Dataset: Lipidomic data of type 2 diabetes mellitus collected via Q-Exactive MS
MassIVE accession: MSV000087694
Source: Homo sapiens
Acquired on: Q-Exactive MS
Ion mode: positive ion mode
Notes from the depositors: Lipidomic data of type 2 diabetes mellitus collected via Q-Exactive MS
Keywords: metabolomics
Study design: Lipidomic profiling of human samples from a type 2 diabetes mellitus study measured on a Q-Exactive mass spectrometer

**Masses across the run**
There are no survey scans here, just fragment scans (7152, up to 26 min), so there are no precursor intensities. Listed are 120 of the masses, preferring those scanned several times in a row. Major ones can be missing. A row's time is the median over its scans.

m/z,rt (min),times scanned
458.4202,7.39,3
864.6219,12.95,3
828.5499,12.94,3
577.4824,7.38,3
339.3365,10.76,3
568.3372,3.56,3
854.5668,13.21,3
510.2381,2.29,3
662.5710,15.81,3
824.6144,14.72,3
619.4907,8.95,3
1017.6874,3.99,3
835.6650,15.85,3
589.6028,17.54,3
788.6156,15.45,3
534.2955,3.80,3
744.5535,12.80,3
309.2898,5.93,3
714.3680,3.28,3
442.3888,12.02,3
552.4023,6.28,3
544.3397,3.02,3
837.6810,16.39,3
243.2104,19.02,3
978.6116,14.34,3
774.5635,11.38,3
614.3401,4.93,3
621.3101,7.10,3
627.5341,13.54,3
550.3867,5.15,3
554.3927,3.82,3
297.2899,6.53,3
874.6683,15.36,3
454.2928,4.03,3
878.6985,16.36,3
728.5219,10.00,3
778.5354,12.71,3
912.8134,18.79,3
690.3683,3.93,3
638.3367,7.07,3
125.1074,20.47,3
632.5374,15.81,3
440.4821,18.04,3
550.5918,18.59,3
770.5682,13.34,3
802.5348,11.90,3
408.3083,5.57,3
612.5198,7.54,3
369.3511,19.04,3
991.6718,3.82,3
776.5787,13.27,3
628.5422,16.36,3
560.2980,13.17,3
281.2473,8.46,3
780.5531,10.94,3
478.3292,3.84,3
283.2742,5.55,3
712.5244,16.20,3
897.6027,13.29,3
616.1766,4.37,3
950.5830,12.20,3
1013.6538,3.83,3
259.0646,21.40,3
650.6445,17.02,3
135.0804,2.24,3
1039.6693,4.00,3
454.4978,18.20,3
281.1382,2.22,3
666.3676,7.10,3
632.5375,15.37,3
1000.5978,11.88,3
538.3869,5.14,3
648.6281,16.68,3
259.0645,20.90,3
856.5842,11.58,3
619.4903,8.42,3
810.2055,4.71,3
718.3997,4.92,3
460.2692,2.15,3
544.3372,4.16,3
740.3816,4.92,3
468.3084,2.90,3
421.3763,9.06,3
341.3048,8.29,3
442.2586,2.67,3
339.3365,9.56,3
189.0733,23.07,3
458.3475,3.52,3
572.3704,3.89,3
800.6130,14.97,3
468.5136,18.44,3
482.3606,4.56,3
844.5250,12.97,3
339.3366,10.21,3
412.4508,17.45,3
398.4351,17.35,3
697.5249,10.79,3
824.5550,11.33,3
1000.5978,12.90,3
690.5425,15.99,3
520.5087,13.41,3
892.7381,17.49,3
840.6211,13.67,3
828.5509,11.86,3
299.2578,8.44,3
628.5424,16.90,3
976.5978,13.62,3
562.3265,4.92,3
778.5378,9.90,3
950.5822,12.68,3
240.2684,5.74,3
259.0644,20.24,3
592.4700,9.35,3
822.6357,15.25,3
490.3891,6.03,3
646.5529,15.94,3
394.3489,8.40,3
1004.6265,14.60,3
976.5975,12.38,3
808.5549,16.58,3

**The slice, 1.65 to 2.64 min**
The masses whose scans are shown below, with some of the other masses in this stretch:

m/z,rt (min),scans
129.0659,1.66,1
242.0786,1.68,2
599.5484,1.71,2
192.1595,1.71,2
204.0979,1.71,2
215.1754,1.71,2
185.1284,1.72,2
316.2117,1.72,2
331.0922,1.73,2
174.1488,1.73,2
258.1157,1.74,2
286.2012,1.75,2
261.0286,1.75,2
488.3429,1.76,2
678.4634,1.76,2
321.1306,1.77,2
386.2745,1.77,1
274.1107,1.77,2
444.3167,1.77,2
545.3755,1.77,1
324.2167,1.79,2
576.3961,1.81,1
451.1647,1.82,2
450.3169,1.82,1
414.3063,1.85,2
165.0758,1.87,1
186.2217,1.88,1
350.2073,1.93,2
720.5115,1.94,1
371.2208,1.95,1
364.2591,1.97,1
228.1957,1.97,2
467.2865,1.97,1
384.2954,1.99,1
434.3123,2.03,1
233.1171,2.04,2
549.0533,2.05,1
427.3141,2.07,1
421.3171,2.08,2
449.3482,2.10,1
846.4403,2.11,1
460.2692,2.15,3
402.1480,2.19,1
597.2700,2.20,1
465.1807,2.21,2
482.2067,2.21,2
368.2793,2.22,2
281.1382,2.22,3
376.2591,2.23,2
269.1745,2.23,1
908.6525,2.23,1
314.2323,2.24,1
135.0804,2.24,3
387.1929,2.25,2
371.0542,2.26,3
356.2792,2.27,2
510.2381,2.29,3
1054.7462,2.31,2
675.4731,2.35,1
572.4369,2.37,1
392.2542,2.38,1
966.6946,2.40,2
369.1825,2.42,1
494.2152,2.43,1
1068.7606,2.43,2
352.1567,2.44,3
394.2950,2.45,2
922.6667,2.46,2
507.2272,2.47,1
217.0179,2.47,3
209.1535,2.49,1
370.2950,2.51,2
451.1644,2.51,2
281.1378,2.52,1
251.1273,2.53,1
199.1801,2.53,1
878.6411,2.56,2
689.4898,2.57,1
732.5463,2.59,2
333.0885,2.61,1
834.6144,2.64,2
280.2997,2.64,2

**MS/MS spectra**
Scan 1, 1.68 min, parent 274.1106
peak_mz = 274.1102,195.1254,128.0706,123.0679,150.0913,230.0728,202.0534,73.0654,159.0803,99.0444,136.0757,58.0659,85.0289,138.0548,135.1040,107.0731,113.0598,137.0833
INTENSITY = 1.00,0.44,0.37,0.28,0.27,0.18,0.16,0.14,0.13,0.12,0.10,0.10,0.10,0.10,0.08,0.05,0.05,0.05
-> Level 4: C12H19NO4S | [M+H]+.
Peak assignments: m/z 58.0659 C3H8N+; m/z 73.0654 C4H9O+; m/z 85.0289 C4H5O2+; m/z 99.0444 C5H7O2+; m/z 107.0731 C7H9N+•; m/z 113.0598 C6H9O2+; m/z 123.0679 C7H9NO+•; m/z 128.0706 C6H10NO2+; m/z 135.1040 C9H13N+•; m/z 136.0757 C8H10NO+; m/z 137.0833 C8H11NO+•; m/z 138.0548 C7H8NO2+; m/z 150.0913 C9H12NO+; m/z 159.0803 C11H11O+; m/z 195.1254 C11H17NO2+•; m/z 202.0534 C8H12NO3S+ (loss of C4H8O); m/z 274.1102 C12H20NO4S+ precursor

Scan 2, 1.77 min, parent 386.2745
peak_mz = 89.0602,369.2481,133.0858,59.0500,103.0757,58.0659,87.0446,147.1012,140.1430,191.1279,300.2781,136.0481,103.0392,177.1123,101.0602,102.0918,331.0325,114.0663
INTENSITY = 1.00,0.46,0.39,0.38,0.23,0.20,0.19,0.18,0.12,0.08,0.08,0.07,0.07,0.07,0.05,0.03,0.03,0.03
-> The ion is C17H40NO8+. Class: Organooxygen compounds.
Peak assignments: m/z 59.0500 C3H7O+; m/z 87.0446 C4H7O2+; m/z 89.0602 C4H9O2+; m/z 101.0602 C5H9O2+; m/z 103.0392 C4H7O3+; m/z 103.0757 C5H11O2+; m/z 133.0858 C6H13O3+; m/z 147.1012 C7H15O3+; m/z 177.1123 C8H17O4+; m/z 191.1279 C9H19O4+; m/z 369.2481 C17H37O8+ (loss of NH3)

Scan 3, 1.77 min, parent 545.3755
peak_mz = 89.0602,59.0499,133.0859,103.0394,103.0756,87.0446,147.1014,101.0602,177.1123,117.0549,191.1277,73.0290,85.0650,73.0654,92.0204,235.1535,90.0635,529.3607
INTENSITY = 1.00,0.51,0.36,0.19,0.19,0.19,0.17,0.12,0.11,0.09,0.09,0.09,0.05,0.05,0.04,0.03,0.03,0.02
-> Small ions: 133.0859 C6H13O3+, 117.0549 C5H9O3+, 103.0756 C5H11O2+, 103.0394 C4H7O3+, 101.0602 C5H9O2+, 89.0602 C4H9O2+, 87.0446 C4H7O2+, 73.0290 C3H5O2+. No confident formula. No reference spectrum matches.

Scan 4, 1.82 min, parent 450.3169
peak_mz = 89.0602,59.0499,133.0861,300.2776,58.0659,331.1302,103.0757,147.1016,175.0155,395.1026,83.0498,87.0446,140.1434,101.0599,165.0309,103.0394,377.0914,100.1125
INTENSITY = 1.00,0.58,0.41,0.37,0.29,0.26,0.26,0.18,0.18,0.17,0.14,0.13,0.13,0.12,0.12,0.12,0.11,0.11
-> Small ions: 147.1016 C7H15O3+, 140.1434 C9H18N+, 133.0861 C6H13O3+, 103.0757 C5H11O2+, 103.0394 C4H7O3+, 101.0599 C5H9O2+, 100.1125 C6H14N+, 89.0602 C4H9O2+, 87.0446 C4H7O2+, 83.0498 C5H7O+. No confident formula. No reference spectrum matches.

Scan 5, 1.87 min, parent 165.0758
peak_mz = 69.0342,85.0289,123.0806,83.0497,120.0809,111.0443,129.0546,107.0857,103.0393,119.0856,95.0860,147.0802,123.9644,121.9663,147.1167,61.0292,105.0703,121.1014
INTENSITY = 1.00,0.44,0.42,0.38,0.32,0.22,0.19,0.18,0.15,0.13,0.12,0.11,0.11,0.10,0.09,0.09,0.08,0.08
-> Mass differences fit 2 H2O to 129.0546, 3 H2O to 111.0443. Small ions: 103.0393 C4H7O3+, 95.0860 C7H11+. No confident formula. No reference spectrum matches.

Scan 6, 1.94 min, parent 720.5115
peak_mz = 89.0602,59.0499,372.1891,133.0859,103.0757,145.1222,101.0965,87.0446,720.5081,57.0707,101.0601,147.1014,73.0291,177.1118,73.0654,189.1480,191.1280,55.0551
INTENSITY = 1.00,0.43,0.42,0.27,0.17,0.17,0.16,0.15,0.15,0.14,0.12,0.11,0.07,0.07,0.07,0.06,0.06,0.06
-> Tentative composition C34H74NO14+.
Candidates for C34H70O14 [M+NH4]+, with the chance of each: CCCCOCCOCCOCCOCCOCCOCCOCCOCCOCCOCCOCCOCCOCCOCCCC (in silico) 0.07; CCCCOCCOCC(C)OCC(C)OCC(C)OCC(C)OCCOCCOCCOCCOCCOCCOCCOCCO 0.04; something else 0.89
Peak assignments: m/z 55.0551 C4H7+; m/z 57.0707 C4H9+; m/z 59.0499 C3H7O+; m/z 73.0291 C3H5O2+; m/z 73.0654 C4H9O+; m/z 87.0446 C4H7O2+; m/z 89.0602 C4H9O2+; m/z 101.0601 C5H9O2+; m/z 101.0965 C6H13O+; m/z 103.0757 C5H11O2+; m/z 133.0859 C6H13O3+; m/z 145.1222 C8H17O2+; m/z 147.1014 C7H15O3+; m/z 177.1118 C8H17O4+; m/z 189.1480 C10H21O3+; m/z 191.1280 C9H19O4+; m/z 720.5081 C34H74NO14+ precursor

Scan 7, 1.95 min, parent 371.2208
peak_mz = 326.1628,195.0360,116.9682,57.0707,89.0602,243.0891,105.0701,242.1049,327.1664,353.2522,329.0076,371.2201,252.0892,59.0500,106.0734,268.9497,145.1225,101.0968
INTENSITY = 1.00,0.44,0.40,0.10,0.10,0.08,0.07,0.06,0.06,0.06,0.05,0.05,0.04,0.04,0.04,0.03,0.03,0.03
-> Small ions: 105.0701 C8H9+, 89.0602 C4H9O2+. No confident formula. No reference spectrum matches.

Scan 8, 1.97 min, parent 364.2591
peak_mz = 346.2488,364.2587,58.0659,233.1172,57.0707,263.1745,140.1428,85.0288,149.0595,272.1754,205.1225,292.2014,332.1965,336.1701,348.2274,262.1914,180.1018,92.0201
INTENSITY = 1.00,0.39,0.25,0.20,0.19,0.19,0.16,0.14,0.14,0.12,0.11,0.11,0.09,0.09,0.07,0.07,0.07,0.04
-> Tentative composition C20H34N3O3+.
Peak assignments: m/z 57.0707 C4H9+; m/z 58.0659 C3H8N+; m/z 85.0288 C4H5O2+; m/z 140.1428 C9H18N+; m/z 149.0595 C9H9O2+; m/z 180.1018 C10H14NO2+; m/z 205.1225 C13H17O2+; m/z 233.1172 C14H17O3+; m/z 262.1914 C15H24N3O+; m/z 346.2488 C20H32N3O2+ (loss of H2O); m/z 364.2587 C20H34N3O3+ precursor

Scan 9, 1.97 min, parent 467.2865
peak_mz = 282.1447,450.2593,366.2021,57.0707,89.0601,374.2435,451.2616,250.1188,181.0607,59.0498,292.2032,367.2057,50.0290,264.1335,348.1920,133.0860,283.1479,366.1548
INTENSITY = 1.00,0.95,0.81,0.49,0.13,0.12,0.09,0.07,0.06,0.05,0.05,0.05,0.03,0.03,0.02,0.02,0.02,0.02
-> Small ions: 89.0601 C4H9O2+, 59.0498 C3H7O+. No confident formula. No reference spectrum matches.

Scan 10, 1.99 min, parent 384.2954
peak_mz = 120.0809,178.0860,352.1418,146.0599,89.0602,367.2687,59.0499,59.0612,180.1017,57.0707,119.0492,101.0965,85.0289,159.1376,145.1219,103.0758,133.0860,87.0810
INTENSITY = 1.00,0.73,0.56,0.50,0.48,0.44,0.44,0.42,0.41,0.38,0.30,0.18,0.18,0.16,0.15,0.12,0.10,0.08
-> The ion is C18H42NO7+. Class: Organooxygen compounds. This scan alone may not settle the call.
Peak assignments: m/z 57.0707 C4H9+; m/z 59.0499 C3H7O+; m/z 85.0289 C4H5O2+; m/z 87.0810 C5H11O+; m/z 89.0602 C4H9O2+; m/z 101.0965 C6H13O+; m/z 103.0758 C5H11O2+; m/z 119.0492 C8H7O+; m/z 133.0860 C6H13O3+; m/z 145.1219 C8H17O2+; m/z 159.1376 C9H19O2+; m/z 180.1017 C10H14NO2+; m/z 367.2687 C18H39O7+ (loss of NH3)

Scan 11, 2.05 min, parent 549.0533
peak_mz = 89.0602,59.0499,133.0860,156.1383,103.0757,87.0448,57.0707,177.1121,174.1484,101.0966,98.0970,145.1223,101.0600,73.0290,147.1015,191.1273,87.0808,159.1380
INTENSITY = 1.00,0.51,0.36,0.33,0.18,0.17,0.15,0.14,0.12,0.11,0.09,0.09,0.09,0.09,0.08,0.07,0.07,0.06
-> Small ions: 159.1380 C9H19O2+, 156.1383 C9H18NO+, 147.1015 C7H15O3+, 145.1223 C8H17O2+, 133.0860 C6H13O3+, 103.0757 C5H11O2+, 101.0966 C6H13O+, 101.0600 C5H9O2+, 98.0970 C6H12N+, 89.0602 C4H9O2+, 87.0808 C5H11O+, 87.0448 C4H7O2+, 73.0290 C3H5O2+. No confident formula. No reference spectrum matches.

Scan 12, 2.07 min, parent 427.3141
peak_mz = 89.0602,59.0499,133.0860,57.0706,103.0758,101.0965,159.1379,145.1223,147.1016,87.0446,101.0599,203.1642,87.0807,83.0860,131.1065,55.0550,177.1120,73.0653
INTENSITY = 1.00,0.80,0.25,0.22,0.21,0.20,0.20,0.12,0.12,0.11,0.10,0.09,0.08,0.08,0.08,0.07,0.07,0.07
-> Small ions: 159.1379 C9H19O2+, 147.1016 C7H15O3+, 145.1223 C8H17O2+, 133.0860 C6H13O3+, 131.1065 C7H15O2+, 103.0758 C5H11O2+, 101.0965 C6H13O+, 101.0599 C5H9O2+, 89.0602 C4H9O2+, 87.0807 C5H11O+, 87.0446 C4H7O2+, 83.0860 C6H11+, 73.0653 C4H9O+. No confident formula. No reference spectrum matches.

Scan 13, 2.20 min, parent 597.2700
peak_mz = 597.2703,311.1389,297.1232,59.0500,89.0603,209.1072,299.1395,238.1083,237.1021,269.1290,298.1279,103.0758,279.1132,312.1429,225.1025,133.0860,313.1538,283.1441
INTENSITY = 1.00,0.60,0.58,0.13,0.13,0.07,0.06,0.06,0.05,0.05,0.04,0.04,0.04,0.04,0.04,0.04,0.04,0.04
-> Tentative composition C34H37N4O6+.
Peak assignments: m/z 59.0500 C3H7O+; m/z 103.0758 C5H11O2+; m/z 209.1072 C14H13N2+; m/z 225.1025 C14H13N2O+; m/z 237.1021 C15H13N2O+; m/z 238.1083 C12H16NO4+; m/z 269.1290 C16H17N2O2+; m/z 279.1132 C17H15N2O2+; m/z 283.1441 C17H19N2O2+; m/z 297.1232 C17H17N2O3+; m/z 299.1395 C17H19N2O3+; m/z 311.1389 C18H19N2O3+; m/z 597.2703 C34H37N4O6+ precursor

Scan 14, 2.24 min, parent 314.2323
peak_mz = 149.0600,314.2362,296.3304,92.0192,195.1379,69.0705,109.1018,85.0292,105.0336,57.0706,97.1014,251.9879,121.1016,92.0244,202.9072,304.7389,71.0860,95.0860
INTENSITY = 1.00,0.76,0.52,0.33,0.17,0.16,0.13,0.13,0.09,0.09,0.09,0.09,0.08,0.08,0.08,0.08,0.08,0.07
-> Tentative composition C17H32NO4+.
Peak assignments: m/z 57.0706 C4H9+; m/z 69.0705 C5H9+; m/z 71.0860 C5H11+; m/z 85.0292 C4H5O2+; m/z 95.0860 C7H11+; m/z 97.1014 C7H13+; m/z 105.0336 C7H5O+; m/z 109.1018 C8H13+; m/z 121.1016 C9H13+; m/z 149.0600 C9H9O2+; m/z 195.1379 C12H19O2+; m/z 314.2362 C17H32NO4+ precursor

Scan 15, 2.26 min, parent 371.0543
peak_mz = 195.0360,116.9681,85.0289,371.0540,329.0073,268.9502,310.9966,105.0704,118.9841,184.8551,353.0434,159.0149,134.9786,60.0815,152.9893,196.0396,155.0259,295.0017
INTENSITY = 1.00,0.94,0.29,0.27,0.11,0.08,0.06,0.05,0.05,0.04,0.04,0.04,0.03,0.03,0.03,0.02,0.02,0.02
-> Reads as metal adduct ion.

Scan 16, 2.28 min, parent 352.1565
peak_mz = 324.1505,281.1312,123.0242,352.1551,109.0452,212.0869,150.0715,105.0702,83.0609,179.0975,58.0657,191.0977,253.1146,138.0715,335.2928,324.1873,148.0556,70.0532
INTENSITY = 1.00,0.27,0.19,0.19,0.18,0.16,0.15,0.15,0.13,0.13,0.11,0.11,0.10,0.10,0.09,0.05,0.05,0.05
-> Small ions: 105.0702 C8H9+, 83.0609 C4H7N2+, 58.0657 C3H8N+. No confident formula. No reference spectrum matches.

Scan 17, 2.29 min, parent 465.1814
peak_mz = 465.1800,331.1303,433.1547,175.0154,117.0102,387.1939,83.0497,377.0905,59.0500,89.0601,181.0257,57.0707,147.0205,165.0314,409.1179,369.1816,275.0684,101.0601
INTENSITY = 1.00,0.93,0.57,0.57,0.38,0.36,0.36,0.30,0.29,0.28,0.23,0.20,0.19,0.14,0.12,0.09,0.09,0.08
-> Small ions: 101.0601 C5H9O2+, 89.0601 C4H9O2+, 83.0497 C5H7O+. No confident formula. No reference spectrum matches.

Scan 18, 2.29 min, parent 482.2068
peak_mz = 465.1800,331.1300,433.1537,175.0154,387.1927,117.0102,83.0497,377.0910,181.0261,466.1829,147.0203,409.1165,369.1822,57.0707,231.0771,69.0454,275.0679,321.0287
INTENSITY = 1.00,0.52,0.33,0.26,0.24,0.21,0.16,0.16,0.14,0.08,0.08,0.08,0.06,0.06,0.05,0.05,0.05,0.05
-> Tentative composition C20H38NO8P2+.
Peak assignments: m/z 57.0707 C4H9+; m/z 83.0497 C5H7O+; m/z 147.0203 C5H8O3P+; m/z 175.0154 C6H8O4P+; m/z 181.0261 C5H10O5P+; m/z 369.1822 C19H30O5P+; m/z 433.1537 C19H31O7P2+; m/z 465.1800 C20H35O8P2+ (loss of NH3)

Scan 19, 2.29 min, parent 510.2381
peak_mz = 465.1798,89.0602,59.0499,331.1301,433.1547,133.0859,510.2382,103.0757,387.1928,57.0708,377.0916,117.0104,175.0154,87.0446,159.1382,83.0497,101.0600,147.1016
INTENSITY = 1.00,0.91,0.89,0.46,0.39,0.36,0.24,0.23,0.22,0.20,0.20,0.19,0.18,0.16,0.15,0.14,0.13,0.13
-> Tentative composition C22H42NO8P2+. This scan alone may not settle the call.
Peak assignments: m/z 57.0708 C4H9+; m/z 59.0499 C3H7O+; m/z 83.0497 C5H7O+; m/z 87.0446 C4H7O2+; m/z 89.0602 C4H9O2+; m/z 101.0600 C5H9O2+; m/z 103.0757 C5H11O2+; m/z 133.0859 C6H13O3+; m/z 147.1016 C7H15O3+; m/z 159.1382 C9H19O2+; m/z 175.0154 C6H8O4P+; m/z 433.1547 C19H31O7P2+; m/z 465.1798 C20H35O8P2+ (loss of C2H7N); m/z 510.2382 C22H42NO8P2+ precursor

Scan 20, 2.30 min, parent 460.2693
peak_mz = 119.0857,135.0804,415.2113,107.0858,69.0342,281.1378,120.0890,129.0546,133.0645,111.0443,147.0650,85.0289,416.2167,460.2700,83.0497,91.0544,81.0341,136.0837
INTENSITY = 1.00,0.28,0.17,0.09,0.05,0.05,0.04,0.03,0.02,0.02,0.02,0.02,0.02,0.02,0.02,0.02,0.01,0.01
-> Tentative formulas, best first: C26H38NO6+ 0.85. Under C26H38NO6+: fragments: 415.2113 C24H31O6+, 135.0804 C9H11O+, 119.0857 C9H11+, 107.0858 C8H11+, 69.0342 C4H5O+. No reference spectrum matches.

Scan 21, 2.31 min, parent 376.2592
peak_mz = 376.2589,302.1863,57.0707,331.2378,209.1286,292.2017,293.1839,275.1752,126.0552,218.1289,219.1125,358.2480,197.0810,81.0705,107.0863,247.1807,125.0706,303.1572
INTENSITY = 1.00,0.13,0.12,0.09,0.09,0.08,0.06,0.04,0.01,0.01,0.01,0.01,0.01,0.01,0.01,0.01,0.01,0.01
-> [M+H]+ of C21H33N3O3, probably CC(C)(C)C(=O)Nc1cc(NC(=O)C(C)(C)C)cc(NC(=O)C(C)(C)C)c1. Class: Benzene and substituted derivatives.
Candidates for C21H33N3O3 [M+H]+, with the chance of each: CC(C)(C)C(=O)Nc1cc(NC(=O)C(C)(C)C)cc(NC(=O)C(C)(C)C)c1 0.73; something else 0.27
Peak assignments: m/z 57.0707 C4H9+ (*C(C)(C)C); m/z 81.0705 C6H9+; m/z 107.0863 C8H11+; m/z 125.0706 C6H9N2O+; m/z 126.0552 C6H8NO2+; m/z 209.1286 C11H17N2O2+; m/z 218.1289 C12H16N3O+; m/z 219.1125 C12H15N2O2+; m/z 247.1807 C15H23N2O+; m/z 275.1752 C16H23N2O2+ (*c1cc(NC(=O)C(C)(C)C)cc(NC(=O)C(C)(C)C)c1); m/z 292.2017 C16H26N3O2+ (*Nc1cc(NC(=O)C(C)(C)C)cc(NC(=O)C(C)(C)C)c1); m/z 302.1863 C17H24N3O2+ (loss of C4H10O); m/z 331.2378 C20H31N2O2+ (loss of CH3NO); m/z 376.2589 C21H34N3O3+ precursor

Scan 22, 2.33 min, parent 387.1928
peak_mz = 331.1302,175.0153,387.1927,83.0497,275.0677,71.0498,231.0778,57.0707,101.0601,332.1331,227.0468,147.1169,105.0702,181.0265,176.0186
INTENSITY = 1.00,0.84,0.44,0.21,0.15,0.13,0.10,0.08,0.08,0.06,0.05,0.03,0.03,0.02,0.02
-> Tentative composition C21H27N2O5+.
Peak assignments: m/z 57.0707 C4H9+; m/z 71.0498 C4H7O+; m/z 83.0497 C5H7O+; m/z 101.0601 C5H9O2+; m/z 231.0778 C12H11N2O3+; m/z 275.0677 C13H11N2O5+; m/z 331.1302 C17H19N2O5+ (loss of C4H8); m/z 387.1927 C21H27N2O5+ precursor

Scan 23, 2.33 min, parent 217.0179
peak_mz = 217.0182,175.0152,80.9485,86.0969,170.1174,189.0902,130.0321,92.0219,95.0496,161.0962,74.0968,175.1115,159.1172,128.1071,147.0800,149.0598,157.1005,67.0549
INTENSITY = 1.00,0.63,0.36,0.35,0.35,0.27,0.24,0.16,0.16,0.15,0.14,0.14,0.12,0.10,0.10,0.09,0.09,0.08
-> Small ions: 95.0496 C6H7O+, 67.0549 C5H7+. No confident formula. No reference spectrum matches.

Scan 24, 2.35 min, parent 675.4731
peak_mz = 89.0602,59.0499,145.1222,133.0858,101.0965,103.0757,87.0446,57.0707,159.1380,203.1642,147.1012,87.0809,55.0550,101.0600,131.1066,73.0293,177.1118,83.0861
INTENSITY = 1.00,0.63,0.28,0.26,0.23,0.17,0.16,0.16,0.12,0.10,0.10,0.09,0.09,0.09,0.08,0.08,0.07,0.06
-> Small ions: 159.1380 C9H19O2+, 145.1222 C8H17O2+, 133.0858 C6H13O3+, 131.1066 C7H15O2+, 103.0757 C5H11O2+, 101.0965 C6H13O+, 101.0600 C5H9O2+, 89.0602 C4H9O2+, 87.0809 C5H11O+, 87.0446 C4H7O2+, 83.0861 C6H11+. No confident formula. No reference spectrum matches.

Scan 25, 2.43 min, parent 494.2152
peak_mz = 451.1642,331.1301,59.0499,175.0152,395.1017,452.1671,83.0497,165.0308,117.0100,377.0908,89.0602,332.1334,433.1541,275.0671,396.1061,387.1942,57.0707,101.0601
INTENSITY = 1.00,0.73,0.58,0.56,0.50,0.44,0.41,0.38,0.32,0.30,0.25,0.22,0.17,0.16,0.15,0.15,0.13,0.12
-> Small ions: 101.0601 C5H9O2+, 89.0602 C4H9O2+, 83.0497 C5H7O+. No confident formula. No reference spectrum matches.

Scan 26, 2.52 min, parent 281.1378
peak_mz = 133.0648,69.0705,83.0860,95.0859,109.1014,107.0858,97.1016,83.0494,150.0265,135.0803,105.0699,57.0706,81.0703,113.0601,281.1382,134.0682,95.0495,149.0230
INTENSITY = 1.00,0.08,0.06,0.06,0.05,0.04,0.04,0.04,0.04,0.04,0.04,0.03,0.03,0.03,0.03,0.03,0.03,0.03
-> Likely formula C15H20O5 ([M+H]+, ion C15H21O5+).
Peak assignments: m/z 69.0705 C5H9+; m/z 83.0860 C6H11+; m/z 95.0859 C7H11+; m/z 107.0858 C8H11+; m/z 109.1014 C8H13+; m/z 133.0648 C9H9O+; m/z 281.1382 C15H21O5+ precursor

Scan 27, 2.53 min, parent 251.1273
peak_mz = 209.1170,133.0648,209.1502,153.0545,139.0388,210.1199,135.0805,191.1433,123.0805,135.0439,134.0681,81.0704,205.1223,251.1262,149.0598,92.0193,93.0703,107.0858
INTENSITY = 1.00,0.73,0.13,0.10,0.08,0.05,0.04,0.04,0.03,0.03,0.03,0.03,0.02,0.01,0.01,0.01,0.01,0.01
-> Likely formula C14H18O4 ([M+H]+, ion C14H19O4+). Class: Benzene and substituted derivatives.
Peak assignments: m/z 133.0648 C9H9O+; m/z 135.0805 C9H11O+; m/z 139.0388 C7H7O3+; m/z 153.0545 C8H9O3+ (loss of C6H10O); m/z 209.1170 C12H17O3+ (loss of C2H2O); m/z 251.1262 C14H19O4+ precursor

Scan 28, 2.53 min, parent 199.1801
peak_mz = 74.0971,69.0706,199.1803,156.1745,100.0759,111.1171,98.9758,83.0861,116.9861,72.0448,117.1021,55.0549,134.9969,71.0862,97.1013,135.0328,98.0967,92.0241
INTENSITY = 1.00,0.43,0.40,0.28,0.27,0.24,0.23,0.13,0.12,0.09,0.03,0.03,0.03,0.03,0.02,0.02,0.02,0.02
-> Likely formula C11H22N2O ([M+H]+, ion C11H23N2O+).
Candidates for C11H22N2O [M+H]+, with the chance of each: 3-cyclohexyl-1,1-diethylurea, CCN(CC)C(=O)NC1CCCCC1 0.15; something else 0.85
Peak assignments: m/z 69.0706 C5H9+; m/z 72.0448 C3H6NO+; m/z 74.0971 C4H12N+; m/z 83.0861 C6H11+; m/z 100.0759 C5H10NO+ (loss of C6H13N); m/z 111.1171 C8H15+ (loss of C3H8N2O); m/z 156.1745 C10H22N+ (loss of HNCO); m/z 199.1803 C11H23N2O+ precursor

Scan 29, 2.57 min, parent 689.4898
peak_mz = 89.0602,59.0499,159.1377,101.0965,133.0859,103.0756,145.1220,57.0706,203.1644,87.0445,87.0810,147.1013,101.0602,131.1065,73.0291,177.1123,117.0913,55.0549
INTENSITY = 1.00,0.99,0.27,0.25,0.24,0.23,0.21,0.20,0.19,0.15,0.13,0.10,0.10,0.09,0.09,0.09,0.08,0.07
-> Small ions: 133.0859 C6H13O3+, 131.1065 C7H15O2+, 117.0913 C6H13O2+, 103.0756 C5H11O2+, 101.0965 C6H13O+, 101.0602 C5H9O2+, 89.0602 C4H9O2+, 87.0810 C5H11O+, 87.0445 C4H7O2+, 73.0291 C3H5O2+, 55.0549 C4H7+. No confident formula. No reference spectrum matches.

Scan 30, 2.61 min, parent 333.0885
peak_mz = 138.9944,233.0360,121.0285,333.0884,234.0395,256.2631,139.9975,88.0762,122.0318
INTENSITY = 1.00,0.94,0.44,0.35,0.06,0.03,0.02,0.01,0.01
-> Likely formula C18H17ClO4 ([M+H]+, ion C18H18ClO4+). Class: Benzene and substituted derivatives.
Candidates for C18H17ClO4 [M+H]+, with the chance of each: methyl 2-[4-(4-chlorobenzoyl)phenoxy]-2-methylpropanoate, COC(=O)C(C)(C)Oc1ccc(C(=O)c2ccc(Cl)cc2)cc1 0.23; 2-[4-(4-chlorobenzoyl)phenoxy]-2-methylbutanoic acid, CCC(C)(Oc1ccc(C(=O)c2ccc(Cl)cc2)cc1)C(=O)O 0.10; 3-[4-(4-chlorobenzoyl)phenoxy]-2,2-dimethylpropanoic acid, CC(C)(COc1ccc(C(=O)c2ccc(Cl)cc2)cc1)C(=O)O 0.04; ethyl 2-[4-(4-chlorobenzoyl)phenoxy]propanoate, CCOC(=O)C(C)Oc1ccc(C(=O)c2ccc(Cl)cc2)cc1 0.03; something else 0.60
Peak assignments: m/z 121.0285 C7H5O2+; m/z 138.9944 C7H4ClO+; m/z 233.0360 C13H10ClO2+; m/z 333.0884 C18H18ClO4+ precursor

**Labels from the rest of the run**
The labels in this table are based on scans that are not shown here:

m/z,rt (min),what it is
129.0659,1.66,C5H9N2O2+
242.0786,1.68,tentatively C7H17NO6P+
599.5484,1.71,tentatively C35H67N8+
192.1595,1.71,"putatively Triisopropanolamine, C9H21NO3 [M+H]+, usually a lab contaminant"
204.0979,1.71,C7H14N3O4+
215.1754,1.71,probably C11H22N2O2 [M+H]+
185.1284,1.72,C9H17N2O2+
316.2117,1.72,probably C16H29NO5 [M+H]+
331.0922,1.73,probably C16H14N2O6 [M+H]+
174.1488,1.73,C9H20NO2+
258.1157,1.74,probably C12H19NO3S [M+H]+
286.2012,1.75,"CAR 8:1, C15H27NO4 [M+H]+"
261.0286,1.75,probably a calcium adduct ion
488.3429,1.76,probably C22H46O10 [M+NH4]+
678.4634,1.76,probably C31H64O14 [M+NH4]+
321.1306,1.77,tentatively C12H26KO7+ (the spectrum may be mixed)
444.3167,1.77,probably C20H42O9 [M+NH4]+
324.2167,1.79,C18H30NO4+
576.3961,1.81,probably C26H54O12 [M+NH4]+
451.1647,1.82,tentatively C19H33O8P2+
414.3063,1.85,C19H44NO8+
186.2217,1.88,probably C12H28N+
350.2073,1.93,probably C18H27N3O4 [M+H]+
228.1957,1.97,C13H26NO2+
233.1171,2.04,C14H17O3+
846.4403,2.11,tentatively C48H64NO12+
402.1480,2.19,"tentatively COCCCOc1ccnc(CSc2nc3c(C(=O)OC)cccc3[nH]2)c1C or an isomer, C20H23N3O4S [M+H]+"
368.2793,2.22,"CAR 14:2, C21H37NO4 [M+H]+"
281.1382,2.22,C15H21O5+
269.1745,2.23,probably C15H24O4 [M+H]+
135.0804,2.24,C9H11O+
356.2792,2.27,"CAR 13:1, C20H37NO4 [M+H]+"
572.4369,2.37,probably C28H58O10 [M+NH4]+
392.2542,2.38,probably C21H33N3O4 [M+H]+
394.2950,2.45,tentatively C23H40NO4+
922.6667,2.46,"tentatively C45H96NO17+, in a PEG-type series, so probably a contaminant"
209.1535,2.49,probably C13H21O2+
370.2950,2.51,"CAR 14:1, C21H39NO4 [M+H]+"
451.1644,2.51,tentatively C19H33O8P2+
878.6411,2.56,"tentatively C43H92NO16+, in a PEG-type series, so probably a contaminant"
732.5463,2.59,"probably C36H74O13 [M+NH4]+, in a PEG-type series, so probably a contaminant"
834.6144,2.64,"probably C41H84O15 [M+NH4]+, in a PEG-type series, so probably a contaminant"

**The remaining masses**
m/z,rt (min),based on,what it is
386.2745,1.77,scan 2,C17H40NO8+
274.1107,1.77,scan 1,probably C12H19NO4S [M+H]+
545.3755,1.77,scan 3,unknown
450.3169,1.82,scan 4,unknown
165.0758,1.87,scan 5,unknown
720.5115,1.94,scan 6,tentatively C34H74NO14+
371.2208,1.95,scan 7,unknown
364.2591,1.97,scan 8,tentatively C20H34N3O3+
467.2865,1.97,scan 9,unknown
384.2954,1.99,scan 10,probably C18H42NO7+
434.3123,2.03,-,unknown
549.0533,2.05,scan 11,unknown
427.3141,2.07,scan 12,unknown
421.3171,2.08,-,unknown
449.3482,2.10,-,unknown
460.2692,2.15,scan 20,unknown
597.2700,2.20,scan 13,tentatively C34H37N4O6+
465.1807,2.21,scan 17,unknown
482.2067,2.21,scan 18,tentatively C20H38NO8P2+
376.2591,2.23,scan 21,"likely CC(C)(C)C(=O)Nc1cc(NC(=O)C(C)(C)C)cc(NC(=O)C(C)(C)C)c1, C21H33N3O3 [M+H]+, usually a lab contaminant"
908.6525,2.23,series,"probably an ethoxylated polymer, one of a series with steps of C2H4O"
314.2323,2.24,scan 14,tentatively C17H32NO4+
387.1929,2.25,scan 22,tentatively C21H27N2O5+
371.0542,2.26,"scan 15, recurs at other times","probably a metal adduct ion (perhaps background, or a peak's tail)"
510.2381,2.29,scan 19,tentatively C22H42NO8P2+
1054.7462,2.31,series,"probably an ethoxylated polymer, one of a series with steps of C2H4O"
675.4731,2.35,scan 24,unknown
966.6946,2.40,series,"probably an ethoxylated polymer, one of a series with steps of C2H4O"
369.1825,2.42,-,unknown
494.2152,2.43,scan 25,unknown
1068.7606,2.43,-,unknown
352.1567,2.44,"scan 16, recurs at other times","unknown (perhaps background, or a peak's tail)"
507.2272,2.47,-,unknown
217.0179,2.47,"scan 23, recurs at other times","unknown (perhaps background, or a peak's tail)"
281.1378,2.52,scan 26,probably C15H20O5 [M+H]+
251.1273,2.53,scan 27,probably C14H18O4 [M+H]+
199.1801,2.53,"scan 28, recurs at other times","probably C11H22N2O [M+H]+ (perhaps background, or a peak's tail)"
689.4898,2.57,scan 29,unknown
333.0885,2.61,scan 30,probably C18H17ClO4 [M+H]+
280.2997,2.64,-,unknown